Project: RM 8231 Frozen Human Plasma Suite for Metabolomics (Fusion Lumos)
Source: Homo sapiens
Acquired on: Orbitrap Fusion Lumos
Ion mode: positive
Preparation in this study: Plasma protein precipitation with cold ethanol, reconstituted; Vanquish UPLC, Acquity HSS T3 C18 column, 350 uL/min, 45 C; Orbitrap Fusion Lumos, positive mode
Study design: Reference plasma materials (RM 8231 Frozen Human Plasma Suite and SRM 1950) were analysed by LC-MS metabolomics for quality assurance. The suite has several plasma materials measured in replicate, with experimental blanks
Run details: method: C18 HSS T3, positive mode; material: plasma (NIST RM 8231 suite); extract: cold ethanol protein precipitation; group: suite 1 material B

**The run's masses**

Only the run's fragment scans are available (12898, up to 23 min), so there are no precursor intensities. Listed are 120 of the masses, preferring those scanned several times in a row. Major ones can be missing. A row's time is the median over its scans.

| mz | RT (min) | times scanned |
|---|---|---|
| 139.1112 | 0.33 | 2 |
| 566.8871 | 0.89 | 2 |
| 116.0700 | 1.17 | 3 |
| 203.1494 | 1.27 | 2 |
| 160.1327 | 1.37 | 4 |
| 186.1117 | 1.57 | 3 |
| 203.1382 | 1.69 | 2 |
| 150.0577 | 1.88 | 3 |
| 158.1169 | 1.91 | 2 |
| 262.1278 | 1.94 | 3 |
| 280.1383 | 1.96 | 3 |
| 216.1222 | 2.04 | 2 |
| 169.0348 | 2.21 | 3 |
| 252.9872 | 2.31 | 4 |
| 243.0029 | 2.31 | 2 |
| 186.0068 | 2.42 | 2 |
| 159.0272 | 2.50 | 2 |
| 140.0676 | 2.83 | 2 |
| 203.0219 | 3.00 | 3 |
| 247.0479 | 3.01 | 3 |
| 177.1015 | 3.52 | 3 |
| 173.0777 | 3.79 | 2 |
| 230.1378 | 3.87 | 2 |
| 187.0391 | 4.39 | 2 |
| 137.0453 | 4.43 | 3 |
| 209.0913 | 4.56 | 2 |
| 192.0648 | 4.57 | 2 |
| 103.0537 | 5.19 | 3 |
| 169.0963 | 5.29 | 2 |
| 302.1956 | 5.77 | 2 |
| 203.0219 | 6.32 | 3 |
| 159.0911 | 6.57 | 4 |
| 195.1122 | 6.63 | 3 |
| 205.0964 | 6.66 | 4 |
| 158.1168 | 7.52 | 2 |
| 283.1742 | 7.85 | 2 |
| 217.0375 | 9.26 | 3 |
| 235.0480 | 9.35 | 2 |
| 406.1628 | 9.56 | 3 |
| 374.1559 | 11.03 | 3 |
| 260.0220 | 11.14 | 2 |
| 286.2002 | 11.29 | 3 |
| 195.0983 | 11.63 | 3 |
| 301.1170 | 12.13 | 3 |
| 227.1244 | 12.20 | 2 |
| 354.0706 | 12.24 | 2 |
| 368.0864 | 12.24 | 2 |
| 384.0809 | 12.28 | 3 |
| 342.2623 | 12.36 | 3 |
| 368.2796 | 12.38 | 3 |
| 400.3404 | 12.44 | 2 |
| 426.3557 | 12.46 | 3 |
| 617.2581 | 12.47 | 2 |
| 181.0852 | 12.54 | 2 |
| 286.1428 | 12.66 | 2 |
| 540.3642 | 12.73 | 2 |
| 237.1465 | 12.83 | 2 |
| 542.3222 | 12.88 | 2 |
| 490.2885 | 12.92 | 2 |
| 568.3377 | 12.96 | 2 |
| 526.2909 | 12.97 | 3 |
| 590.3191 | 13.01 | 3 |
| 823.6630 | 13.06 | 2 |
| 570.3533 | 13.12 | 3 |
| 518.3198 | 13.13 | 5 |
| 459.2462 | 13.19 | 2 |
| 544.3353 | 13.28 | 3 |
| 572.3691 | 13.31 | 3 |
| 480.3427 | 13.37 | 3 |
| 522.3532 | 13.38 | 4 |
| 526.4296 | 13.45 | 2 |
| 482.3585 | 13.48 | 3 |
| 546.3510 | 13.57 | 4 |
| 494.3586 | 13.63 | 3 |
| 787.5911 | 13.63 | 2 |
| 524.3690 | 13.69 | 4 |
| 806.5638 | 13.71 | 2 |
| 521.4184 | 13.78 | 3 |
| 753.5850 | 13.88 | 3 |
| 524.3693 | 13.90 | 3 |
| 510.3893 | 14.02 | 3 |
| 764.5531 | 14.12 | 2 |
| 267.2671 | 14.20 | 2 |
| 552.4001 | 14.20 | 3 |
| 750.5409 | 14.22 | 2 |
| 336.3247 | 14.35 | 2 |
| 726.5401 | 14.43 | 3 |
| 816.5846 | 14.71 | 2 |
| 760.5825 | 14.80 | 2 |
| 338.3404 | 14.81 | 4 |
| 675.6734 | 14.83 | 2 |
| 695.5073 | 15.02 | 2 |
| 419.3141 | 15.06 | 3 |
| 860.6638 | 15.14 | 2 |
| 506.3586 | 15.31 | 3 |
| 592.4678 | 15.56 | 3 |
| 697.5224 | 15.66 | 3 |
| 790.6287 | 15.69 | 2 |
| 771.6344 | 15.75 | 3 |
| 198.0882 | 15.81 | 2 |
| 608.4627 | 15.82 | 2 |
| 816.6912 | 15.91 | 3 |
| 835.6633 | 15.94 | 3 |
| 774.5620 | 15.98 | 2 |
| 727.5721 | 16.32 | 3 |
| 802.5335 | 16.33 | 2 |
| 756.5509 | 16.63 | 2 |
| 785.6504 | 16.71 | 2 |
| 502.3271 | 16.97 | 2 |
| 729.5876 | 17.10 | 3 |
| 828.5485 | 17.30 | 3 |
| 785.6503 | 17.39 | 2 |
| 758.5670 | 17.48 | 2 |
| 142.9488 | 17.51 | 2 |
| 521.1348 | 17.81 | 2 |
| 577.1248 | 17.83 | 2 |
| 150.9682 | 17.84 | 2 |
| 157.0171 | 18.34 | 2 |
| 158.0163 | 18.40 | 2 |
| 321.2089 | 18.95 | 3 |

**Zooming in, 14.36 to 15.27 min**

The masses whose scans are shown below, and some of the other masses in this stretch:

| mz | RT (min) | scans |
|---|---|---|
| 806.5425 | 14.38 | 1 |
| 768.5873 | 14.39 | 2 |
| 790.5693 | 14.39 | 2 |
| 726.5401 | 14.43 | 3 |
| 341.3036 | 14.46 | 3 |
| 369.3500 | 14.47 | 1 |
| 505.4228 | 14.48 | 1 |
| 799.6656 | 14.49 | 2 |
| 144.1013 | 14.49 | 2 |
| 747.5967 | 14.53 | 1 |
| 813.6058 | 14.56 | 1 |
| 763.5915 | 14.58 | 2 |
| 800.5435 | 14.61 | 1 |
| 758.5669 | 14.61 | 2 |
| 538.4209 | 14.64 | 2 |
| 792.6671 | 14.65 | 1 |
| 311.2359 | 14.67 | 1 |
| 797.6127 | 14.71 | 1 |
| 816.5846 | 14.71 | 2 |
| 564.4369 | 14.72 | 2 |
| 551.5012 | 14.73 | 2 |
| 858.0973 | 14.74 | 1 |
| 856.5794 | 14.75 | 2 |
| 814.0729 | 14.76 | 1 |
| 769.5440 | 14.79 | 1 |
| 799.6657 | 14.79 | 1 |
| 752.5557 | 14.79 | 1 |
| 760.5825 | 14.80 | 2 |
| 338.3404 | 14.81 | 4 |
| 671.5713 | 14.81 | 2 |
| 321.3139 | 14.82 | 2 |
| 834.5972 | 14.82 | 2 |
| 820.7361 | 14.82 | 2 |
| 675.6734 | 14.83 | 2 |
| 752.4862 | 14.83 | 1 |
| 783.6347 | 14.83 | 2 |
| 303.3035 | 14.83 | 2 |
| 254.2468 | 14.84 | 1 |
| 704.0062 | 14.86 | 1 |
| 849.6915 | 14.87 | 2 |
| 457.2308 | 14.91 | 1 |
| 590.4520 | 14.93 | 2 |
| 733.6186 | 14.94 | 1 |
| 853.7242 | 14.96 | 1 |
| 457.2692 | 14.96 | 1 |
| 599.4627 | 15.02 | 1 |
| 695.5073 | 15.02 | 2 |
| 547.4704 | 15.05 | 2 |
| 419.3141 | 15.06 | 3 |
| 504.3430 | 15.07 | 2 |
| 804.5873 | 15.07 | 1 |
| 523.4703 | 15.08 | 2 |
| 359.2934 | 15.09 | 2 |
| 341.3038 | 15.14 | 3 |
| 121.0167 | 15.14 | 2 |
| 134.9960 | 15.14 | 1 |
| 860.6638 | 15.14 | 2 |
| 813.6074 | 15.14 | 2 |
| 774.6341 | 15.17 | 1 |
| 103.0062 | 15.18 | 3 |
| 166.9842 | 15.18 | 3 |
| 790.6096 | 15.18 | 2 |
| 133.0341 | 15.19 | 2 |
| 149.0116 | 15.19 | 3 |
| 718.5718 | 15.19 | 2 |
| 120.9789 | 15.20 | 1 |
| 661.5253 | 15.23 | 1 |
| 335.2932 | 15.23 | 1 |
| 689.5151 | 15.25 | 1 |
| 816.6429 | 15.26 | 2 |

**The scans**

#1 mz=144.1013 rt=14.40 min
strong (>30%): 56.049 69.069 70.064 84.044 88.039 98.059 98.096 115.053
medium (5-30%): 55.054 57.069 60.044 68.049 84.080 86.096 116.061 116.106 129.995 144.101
Composition C7H14NO2+; not identified further.
Annotated peaks: 55.054 C4H7+ | 56.049 C3H6N+ | 57.069 C4H9+ | 60.044 C2H6NO+ | 68.049 C4H6N+ | 69.069 C5H9+ | 70.064 C4H8N+ | 84.044 C4H6NO+ | 84.080 C5H10N+ | 86.096 C5H12N+ | 88.039 C3H6NO2+ | 98.059 C5H8NO+ | 98.096 C6H12N+ | 116.106 C6H14NO+ | 144.101 precursor

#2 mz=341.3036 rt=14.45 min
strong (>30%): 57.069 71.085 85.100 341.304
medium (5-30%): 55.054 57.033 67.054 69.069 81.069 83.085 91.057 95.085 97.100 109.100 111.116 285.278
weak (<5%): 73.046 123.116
Composition C21H41O3+; not identified further. May be an in-source fragment.
Annotated peaks: 55.054 C4H7+ | 57.033 C3H5O+ | 57.069 C4H9+ | 67.054 C5H7+ | 69.069 C5H9+ | 71.085 C5H11+ | 81.069 C6H9+ | 83.085 C6H11+ | 85.100 C6H13+ | 95.085 C7H11+ | 97.100 C7H13+ | 109.100 C8H13+ | 111.116 C8H15+ | 123.116 C9H15+ | 341.304 precursor

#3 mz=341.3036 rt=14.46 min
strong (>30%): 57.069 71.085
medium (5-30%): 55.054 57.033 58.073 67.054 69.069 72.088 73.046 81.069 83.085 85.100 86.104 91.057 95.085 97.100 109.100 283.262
Composition C21H41O3+; not identified further. Class: Glycerolipids. May be an in-source fragment.
Annotated peaks: 55.054 C4H7+ | 57.033 C3H5O+ | 57.069 C4H9+ | 67.054 C5H7+ | 69.069 C5H9+ | 71.085 C5H11+ | 81.069 C6H9+ | 83.085 C6H11+ | 85.100 C6H13+ | 95.085 C7H11+ | 97.100 C7H13+ | 109.100 C8H13+ | 283.262 C18H35O2+

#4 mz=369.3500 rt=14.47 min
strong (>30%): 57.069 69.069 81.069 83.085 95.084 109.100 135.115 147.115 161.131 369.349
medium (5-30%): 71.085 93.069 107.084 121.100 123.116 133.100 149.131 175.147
Composition C27H45+; not identified further. Class: Steroids and steroid derivatives.
Annotated peaks: 57.069 C4H9+ | 69.069 C5H9+ | 71.085 C5H11+ | 81.069 C6H9+ | 83.085 C6H11+ | 93.069 C7H9+ | 95.084 C7H11+ | 107.084 C8H11+ | 109.100 C8H13+ | 121.100 C9H13+ | 123.116 C9H15+ | 133.100 C10H13+ | 135.115 C10H15+ | 147.115 C11H15+ | 149.131 C11H17+ | 161.131 C12H17+ | 175.147 C13H19+ | 369.349 precursor

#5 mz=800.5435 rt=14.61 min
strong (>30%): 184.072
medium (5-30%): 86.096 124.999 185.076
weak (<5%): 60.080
C43H79NO10P+; most likely C43H78NO10P as [M+H]+. No structure assigned. Class: Glycerophospholipids.
Annotated peaks: 86.096 C5H12N+ | 124.999 C2H6O4P+ | 184.072 C5H15NO4P+

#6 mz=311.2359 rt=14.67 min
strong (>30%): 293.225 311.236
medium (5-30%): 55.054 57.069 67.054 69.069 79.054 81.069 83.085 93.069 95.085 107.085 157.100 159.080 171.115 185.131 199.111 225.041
Ion formula probably C22H31O+.
Annotated peaks: 55.054 C4H7+ | 57.069 C4H9+ | 67.054 C5H7+ | 69.069 C5H9+ | 79.054 C6H7+ | 81.069 C6H9+ | 83.085 C6H11+ | 93.069 C7H9+ | 95.085 C7H11+ | 107.085 C8H11+ | 157.100 C12H13+ | 159.080 C11H11O+ | 171.115 C13H15+ | 185.131 C14H17+ | 199.111 C14H15O+ | 293.225 C22H29+ | 311.236 precursor

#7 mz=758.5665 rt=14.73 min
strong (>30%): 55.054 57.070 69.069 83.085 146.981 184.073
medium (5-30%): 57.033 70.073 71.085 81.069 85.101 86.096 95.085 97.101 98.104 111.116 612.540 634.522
Composition C42H81NO8P+; not identified further. Class: Glycerophospholipids.
Annotated peaks: 55.054 C4H7+ | 57.033 C3H5O+ | 57.070 C4H9+ | 69.069 C5H9+ | 71.085 C5H11+ | 81.069 C6H9+ | 83.085 C6H11+ | 85.101 C6H13+ | 86.096 C5H12N+ | 95.085 C7H11+ | 97.101 C7H13+ | 111.116 C8H15+ | 184.073 C5H15NO4P+

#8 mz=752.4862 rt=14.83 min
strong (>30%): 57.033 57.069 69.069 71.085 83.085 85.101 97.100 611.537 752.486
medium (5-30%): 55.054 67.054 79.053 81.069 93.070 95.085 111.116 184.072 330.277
Fragments with one fitting formula: 111.116 C8H15+, 97.100 C7H13+, 95.085 C7H11+, 93.070 C7H9+, 85.101 C6H13+, 83.085 C6H11+, 81.069 C6H9+, 79.053 C6H7+, 71.085 C5H11+, 69.069 C5H9+, 67.054 C5H7+, 57.069 C4H9+, 57.033 C3H5O+, 55.054 C4H7+. Formula candidates: C48H66NO6+, score 0.43; C36H70N3O13+, score 0.16. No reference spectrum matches.

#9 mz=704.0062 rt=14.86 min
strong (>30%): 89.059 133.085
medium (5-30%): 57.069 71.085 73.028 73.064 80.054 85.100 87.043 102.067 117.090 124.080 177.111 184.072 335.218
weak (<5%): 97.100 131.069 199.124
Fragments with one fitting formula: 133.085 C6H13O3+, 117.090 C6H13O2+, 89.059 C4H9O2+, 87.043 C4H7O2+, 85.100 C6H13+, 73.064 C4H9O+, 73.028 C3H5O2+, 71.085 C5H11+, 57.069 C4H9+. No confident formula. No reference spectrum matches.

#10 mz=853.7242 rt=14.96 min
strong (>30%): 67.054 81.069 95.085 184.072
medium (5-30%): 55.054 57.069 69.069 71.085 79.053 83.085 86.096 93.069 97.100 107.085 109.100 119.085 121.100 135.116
Fragments with one fitting formula: 135.116 C10H15+, 121.100 C9H13+, 119.085 C9H11+, 109.100 C8H13+, 107.085 C8H11+, 97.100 C7H13+, 95.085 C7H11+, 93.069 C7H9+, 86.096 C5H12N+, 83.085 C6H11+, 81.069 C6H9+, 79.053 C6H7+, 71.085 C5H11+, 69.069 C5H9+, 67.054 C5H7+, 57.069 C4H9+, 55.054 C4H7+. No confident formula. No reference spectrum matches.

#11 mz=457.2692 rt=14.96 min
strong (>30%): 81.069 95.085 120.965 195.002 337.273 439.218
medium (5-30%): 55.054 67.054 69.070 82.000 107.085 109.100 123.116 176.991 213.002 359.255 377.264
Fragments with one fitting formula: 123.116 C9H15+, 109.100 C8H13+, 95.085 C7H11+, 81.069 C6H9+, 69.070 C5H9+, 67.054 C5H7+, 55.054 C4H7+. No confident formula. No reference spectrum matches.

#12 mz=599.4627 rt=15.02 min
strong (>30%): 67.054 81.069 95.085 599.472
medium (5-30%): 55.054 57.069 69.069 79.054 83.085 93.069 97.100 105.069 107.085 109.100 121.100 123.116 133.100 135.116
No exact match. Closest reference: DG 36:6 ([M+H]+ 613.4827), shifted by -14.0157 (-CH2). Likely C38H62O5, observed as [M+H]+. The link is tentative.
Annotated peaks: 55.054 C4H7+ | 57.069 C4H9+ | 67.054 C5H7+ | 69.069 C5H9+ | 79.054 C6H7+ | 81.069 C6H9+ | 83.085 C6H11+ | 93.069 C7H9+ | 95.085 C7H11+ | 97.100 C7H13+ | 105.069 C8H9+ | 107.085 C8H11+ | 109.100 C8H13+ | 121.100 C9H13+ | 123.116 C9H15+ | 133.100 C10H13+ | 135.116 C10H15+

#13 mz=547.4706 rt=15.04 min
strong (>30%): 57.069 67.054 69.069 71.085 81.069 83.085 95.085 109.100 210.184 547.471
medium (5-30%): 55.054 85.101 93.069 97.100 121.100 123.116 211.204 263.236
C35H63O4+; most likely C35H64O5 as [M+H-H2O]+. No structure assigned. Class: Glycerolipids.
Annotated peaks: 55.054 C4H7+ | 57.069 C4H9+ | 67.054 C5H7+ | 69.069 C5H9+ | 71.085 C5H11+ | 81.069 C6H9+ | 83.085 C6H11+ | 85.101 C6H13+ | 93.069 C7H9+ | 95.085 C7H11+ | 97.100 C7H13+ | 109.100 C8H13+ | 121.100 C9H13+ | 123.116 C9H15+ | 211.204 C14H27O+ | 547.471 precursor

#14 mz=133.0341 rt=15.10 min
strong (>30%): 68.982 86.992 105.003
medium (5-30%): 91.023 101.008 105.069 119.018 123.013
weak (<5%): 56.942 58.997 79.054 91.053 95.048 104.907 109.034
Reads as magnesium adduct ion (MgC3H9O4+).

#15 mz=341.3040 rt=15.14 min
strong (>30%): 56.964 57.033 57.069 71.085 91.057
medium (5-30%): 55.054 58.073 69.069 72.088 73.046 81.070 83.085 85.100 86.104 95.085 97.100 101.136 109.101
Probably MG 18:0, C21H42O4, as [M+H-H2O]+.
Annotated peaks: 55.054 C4H7+ | 57.033 C3H5O+ | 57.069 C4H9+ | 69.069 C5H9+ | 71.085 C5H11+ | 81.070 C6H9+ | 83.085 C6H11+ | 85.100 C6H13+ | 95.085 C7H11+ | 97.100 C7H13+ | 109.101 C8H13+

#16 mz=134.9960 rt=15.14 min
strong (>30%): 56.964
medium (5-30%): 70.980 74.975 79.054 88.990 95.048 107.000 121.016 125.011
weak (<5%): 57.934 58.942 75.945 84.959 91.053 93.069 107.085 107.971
Reads as calcium adduct ion (CaC2H7O4+).

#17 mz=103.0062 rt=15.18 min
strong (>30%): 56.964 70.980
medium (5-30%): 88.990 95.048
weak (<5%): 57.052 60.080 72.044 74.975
Reads as calcium adduct ion (CaC2H7O2+).

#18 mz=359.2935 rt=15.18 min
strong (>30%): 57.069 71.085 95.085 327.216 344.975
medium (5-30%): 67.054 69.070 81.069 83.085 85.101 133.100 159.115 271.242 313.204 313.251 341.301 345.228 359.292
Composition C24H39O2+; not identified further. A better scan would help confirm this.
Annotated peaks: 57.069 C4H9+ | 67.054 C5H7+ | 69.070 C5H9+ | 71.085 C5H11+ | 81.069 C6H9+ | 83.085 C6H11+ | 85.101 C6H13+ | 95.085 C7H11+ | 133.100 C10H13+ | 159.115 C12H15+ | 313.251 C22H33O+ | 359.292 precursor

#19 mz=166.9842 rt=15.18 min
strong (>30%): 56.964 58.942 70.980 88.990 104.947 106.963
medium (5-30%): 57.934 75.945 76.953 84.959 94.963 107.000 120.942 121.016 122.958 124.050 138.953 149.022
Likely inorganic or metal-containing ion.

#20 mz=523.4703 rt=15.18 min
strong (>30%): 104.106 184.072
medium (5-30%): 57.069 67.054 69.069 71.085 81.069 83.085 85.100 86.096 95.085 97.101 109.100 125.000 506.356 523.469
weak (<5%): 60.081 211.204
Fragments with one fitting formula: 109.100 C8H13+, 104.106 C5H14NO+, 97.101 C7H13+, 95.085 C7H11+, 86.096 C5H12N+, 85.100 C6H13+, 83.085 C6H11+, 81.069 C6H9+, 71.085 C5H11+, 69.069 C5H9+, 67.054 C5H7+, 57.069 C4H9+. No confident formula. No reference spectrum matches.

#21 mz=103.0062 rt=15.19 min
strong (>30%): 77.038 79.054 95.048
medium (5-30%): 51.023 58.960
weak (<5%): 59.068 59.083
Likely inorganic or metal-containing ion. A better scan would help confirm this.

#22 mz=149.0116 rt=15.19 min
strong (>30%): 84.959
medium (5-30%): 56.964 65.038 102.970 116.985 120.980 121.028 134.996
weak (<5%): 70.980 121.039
Reads as calcium adduct ion (CaC3H9O4+). A better scan would help confirm this.

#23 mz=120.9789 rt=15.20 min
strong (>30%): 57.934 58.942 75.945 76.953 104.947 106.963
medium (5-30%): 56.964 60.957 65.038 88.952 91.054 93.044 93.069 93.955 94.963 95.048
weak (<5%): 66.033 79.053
Likely inorganic or metal-containing ion.

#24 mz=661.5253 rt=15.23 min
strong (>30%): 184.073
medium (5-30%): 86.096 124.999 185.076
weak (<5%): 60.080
SM 31:1;O2, C36H73N2O6P, [M+H]+; sphingomyelin by its class-specific fragments. Only the total of carbons and double bonds is known.
Annotated peaks: 86.096 C5H12N+ | 124.999 C2H6O4P+ | 184.073 C5H15NO4P+

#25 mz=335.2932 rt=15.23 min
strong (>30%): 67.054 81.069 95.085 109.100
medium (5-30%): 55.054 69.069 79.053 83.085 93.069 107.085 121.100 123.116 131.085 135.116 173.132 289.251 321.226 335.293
Composition C22H39O2+; not identified further. Class: Fatty Acyls.
Annotated peaks: 55.054 C4H7+ | 67.054 C5H7+ | 69.069 C5H9+ | 79.053 C6H7+ | 81.069 C6H9+ | 83.085 C6H11+ | 93.069 C7H9+ | 95.085 C7H11+ | 107.085 C8H11+ | 109.100 C8H13+ | 121.100 C9H13+ | 123.116 C9H15+ | 131.085 C10H11+ | 135.116 C10H15+ | 173.132 C13H17+ | 289.251 C20H33O+ | 335.293 precursor

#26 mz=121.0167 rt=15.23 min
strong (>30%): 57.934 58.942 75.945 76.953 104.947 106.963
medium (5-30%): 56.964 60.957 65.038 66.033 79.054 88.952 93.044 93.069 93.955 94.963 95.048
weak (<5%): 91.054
Likely inorganic or metal-containing ion.

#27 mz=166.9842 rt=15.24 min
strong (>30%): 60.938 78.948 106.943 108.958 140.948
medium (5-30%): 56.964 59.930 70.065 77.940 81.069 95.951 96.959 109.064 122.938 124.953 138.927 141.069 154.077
Likely inorganic or metal-containing ion.

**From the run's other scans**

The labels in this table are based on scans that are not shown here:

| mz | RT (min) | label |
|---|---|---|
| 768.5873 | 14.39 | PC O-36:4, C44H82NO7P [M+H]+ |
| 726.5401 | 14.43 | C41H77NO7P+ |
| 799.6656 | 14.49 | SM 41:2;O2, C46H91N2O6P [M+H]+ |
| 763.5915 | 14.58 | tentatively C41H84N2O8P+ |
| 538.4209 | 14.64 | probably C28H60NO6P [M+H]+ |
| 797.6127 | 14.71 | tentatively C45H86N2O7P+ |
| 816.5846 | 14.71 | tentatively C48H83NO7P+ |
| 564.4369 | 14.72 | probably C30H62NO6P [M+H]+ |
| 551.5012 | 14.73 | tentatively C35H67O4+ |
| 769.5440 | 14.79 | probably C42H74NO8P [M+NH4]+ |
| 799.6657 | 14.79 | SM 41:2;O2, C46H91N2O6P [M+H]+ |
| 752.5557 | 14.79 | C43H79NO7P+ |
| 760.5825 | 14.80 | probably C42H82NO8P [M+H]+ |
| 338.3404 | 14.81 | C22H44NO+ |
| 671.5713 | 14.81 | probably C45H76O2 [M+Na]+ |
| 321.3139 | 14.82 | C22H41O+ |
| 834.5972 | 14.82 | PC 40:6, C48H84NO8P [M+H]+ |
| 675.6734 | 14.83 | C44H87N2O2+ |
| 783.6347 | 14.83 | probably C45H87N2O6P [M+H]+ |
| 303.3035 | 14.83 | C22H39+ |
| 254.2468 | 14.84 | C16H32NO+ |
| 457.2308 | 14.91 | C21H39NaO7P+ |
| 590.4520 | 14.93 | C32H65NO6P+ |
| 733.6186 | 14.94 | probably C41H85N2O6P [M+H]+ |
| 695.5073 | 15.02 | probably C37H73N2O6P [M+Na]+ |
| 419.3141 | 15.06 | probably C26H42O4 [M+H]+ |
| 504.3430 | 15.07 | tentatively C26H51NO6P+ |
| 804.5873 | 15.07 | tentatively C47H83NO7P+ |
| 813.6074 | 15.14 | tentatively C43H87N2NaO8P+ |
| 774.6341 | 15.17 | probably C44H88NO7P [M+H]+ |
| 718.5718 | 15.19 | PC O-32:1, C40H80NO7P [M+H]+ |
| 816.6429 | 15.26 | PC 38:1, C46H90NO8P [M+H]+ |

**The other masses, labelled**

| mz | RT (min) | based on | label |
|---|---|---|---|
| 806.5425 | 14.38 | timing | probably [M+K]+ of the molecule that gives 768.5873 (PC O-36:4) |
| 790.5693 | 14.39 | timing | probably [M+Na]+ of the molecule that gives 768.5873 (PC O-36:4) |
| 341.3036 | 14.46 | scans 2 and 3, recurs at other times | C21H41O3+ (perhaps background, or a peak's tail) |
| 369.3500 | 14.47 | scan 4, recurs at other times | C27H45+ (perhaps background, or a peak's tail) |
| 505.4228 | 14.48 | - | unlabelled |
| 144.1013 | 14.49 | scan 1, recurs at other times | C7H14NO2+ (perhaps background, or a peak's tail) |
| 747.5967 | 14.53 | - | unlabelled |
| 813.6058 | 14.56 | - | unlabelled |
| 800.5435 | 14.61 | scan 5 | probably C43H78NO10P [M+H]+ |
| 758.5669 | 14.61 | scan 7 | C42H81NO8P+ |
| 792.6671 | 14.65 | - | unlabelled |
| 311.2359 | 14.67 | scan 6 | tentatively C22H31O+ |
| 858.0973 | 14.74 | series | probably an ethoxylated polymer, one of a series 44.026 Da apart in neutral mass |
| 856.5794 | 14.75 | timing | probably [M+Na]+ of the molecule that gives 834.5972 (PC 40:6) |
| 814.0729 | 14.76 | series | probably an ethoxylated polymer, one of a series 44.026 Da apart in neutral mass |
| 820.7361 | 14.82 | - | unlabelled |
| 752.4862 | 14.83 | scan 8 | unlabelled |
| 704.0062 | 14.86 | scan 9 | unlabelled |
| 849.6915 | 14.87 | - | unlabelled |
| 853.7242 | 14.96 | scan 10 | unlabelled |
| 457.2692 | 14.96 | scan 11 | unlabelled |
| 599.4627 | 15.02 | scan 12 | probably C38H62O5 [M+H]+ |
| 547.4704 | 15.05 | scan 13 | probably C35H64O5 [M+H-H2O]+ |
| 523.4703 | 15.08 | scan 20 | unlabelled |
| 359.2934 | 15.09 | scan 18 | probably C24H39O2+ |
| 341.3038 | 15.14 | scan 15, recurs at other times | likely MG 18:0, C21H42O4 [M+H-H2O]+ (perhaps background, or a peak's tail) |
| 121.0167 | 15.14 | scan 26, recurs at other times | probably an inorganic or metal-containing ion (perhaps background, or a peak's tail) |
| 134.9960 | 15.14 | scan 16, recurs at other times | probably a calcium adduct ion (perhaps background, or a peak's tail) |
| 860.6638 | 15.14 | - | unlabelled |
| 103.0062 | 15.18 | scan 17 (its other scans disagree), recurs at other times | probably a calcium adduct ion (perhaps background, or a peak's tail) |
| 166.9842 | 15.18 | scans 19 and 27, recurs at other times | probably an inorganic or metal-containing ion (perhaps background, or a peak's tail) |
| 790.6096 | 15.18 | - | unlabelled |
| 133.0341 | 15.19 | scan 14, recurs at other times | probably a magnesium adduct ion (perhaps background, or a peak's tail) |
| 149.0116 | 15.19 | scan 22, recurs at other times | probably a calcium adduct ion (perhaps background, or a peak's tail) |
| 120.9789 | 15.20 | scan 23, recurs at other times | probably an inorganic or metal-containing ion (perhaps background, or a peak's tail) |
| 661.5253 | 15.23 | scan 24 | SM 31:1;O2, C36H73N2O6P [M+H]+ |
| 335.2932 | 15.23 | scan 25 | C22H39O2+ |
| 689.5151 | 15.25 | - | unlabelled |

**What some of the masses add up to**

- At 14.39 min, 3 masses probably come from one molecule, PC O-36:4 (C44H82NO7P): 768.5873 [M+H]+, 790.5693 [M+Na]+ and 806.5425 [M+K]+.
- At 14.82 min, 2 masses probably come from one molecule, PC 40:6 (C48H84NO8P): 834.5972 [M+H]+ and 856.5794 [M+Na]+.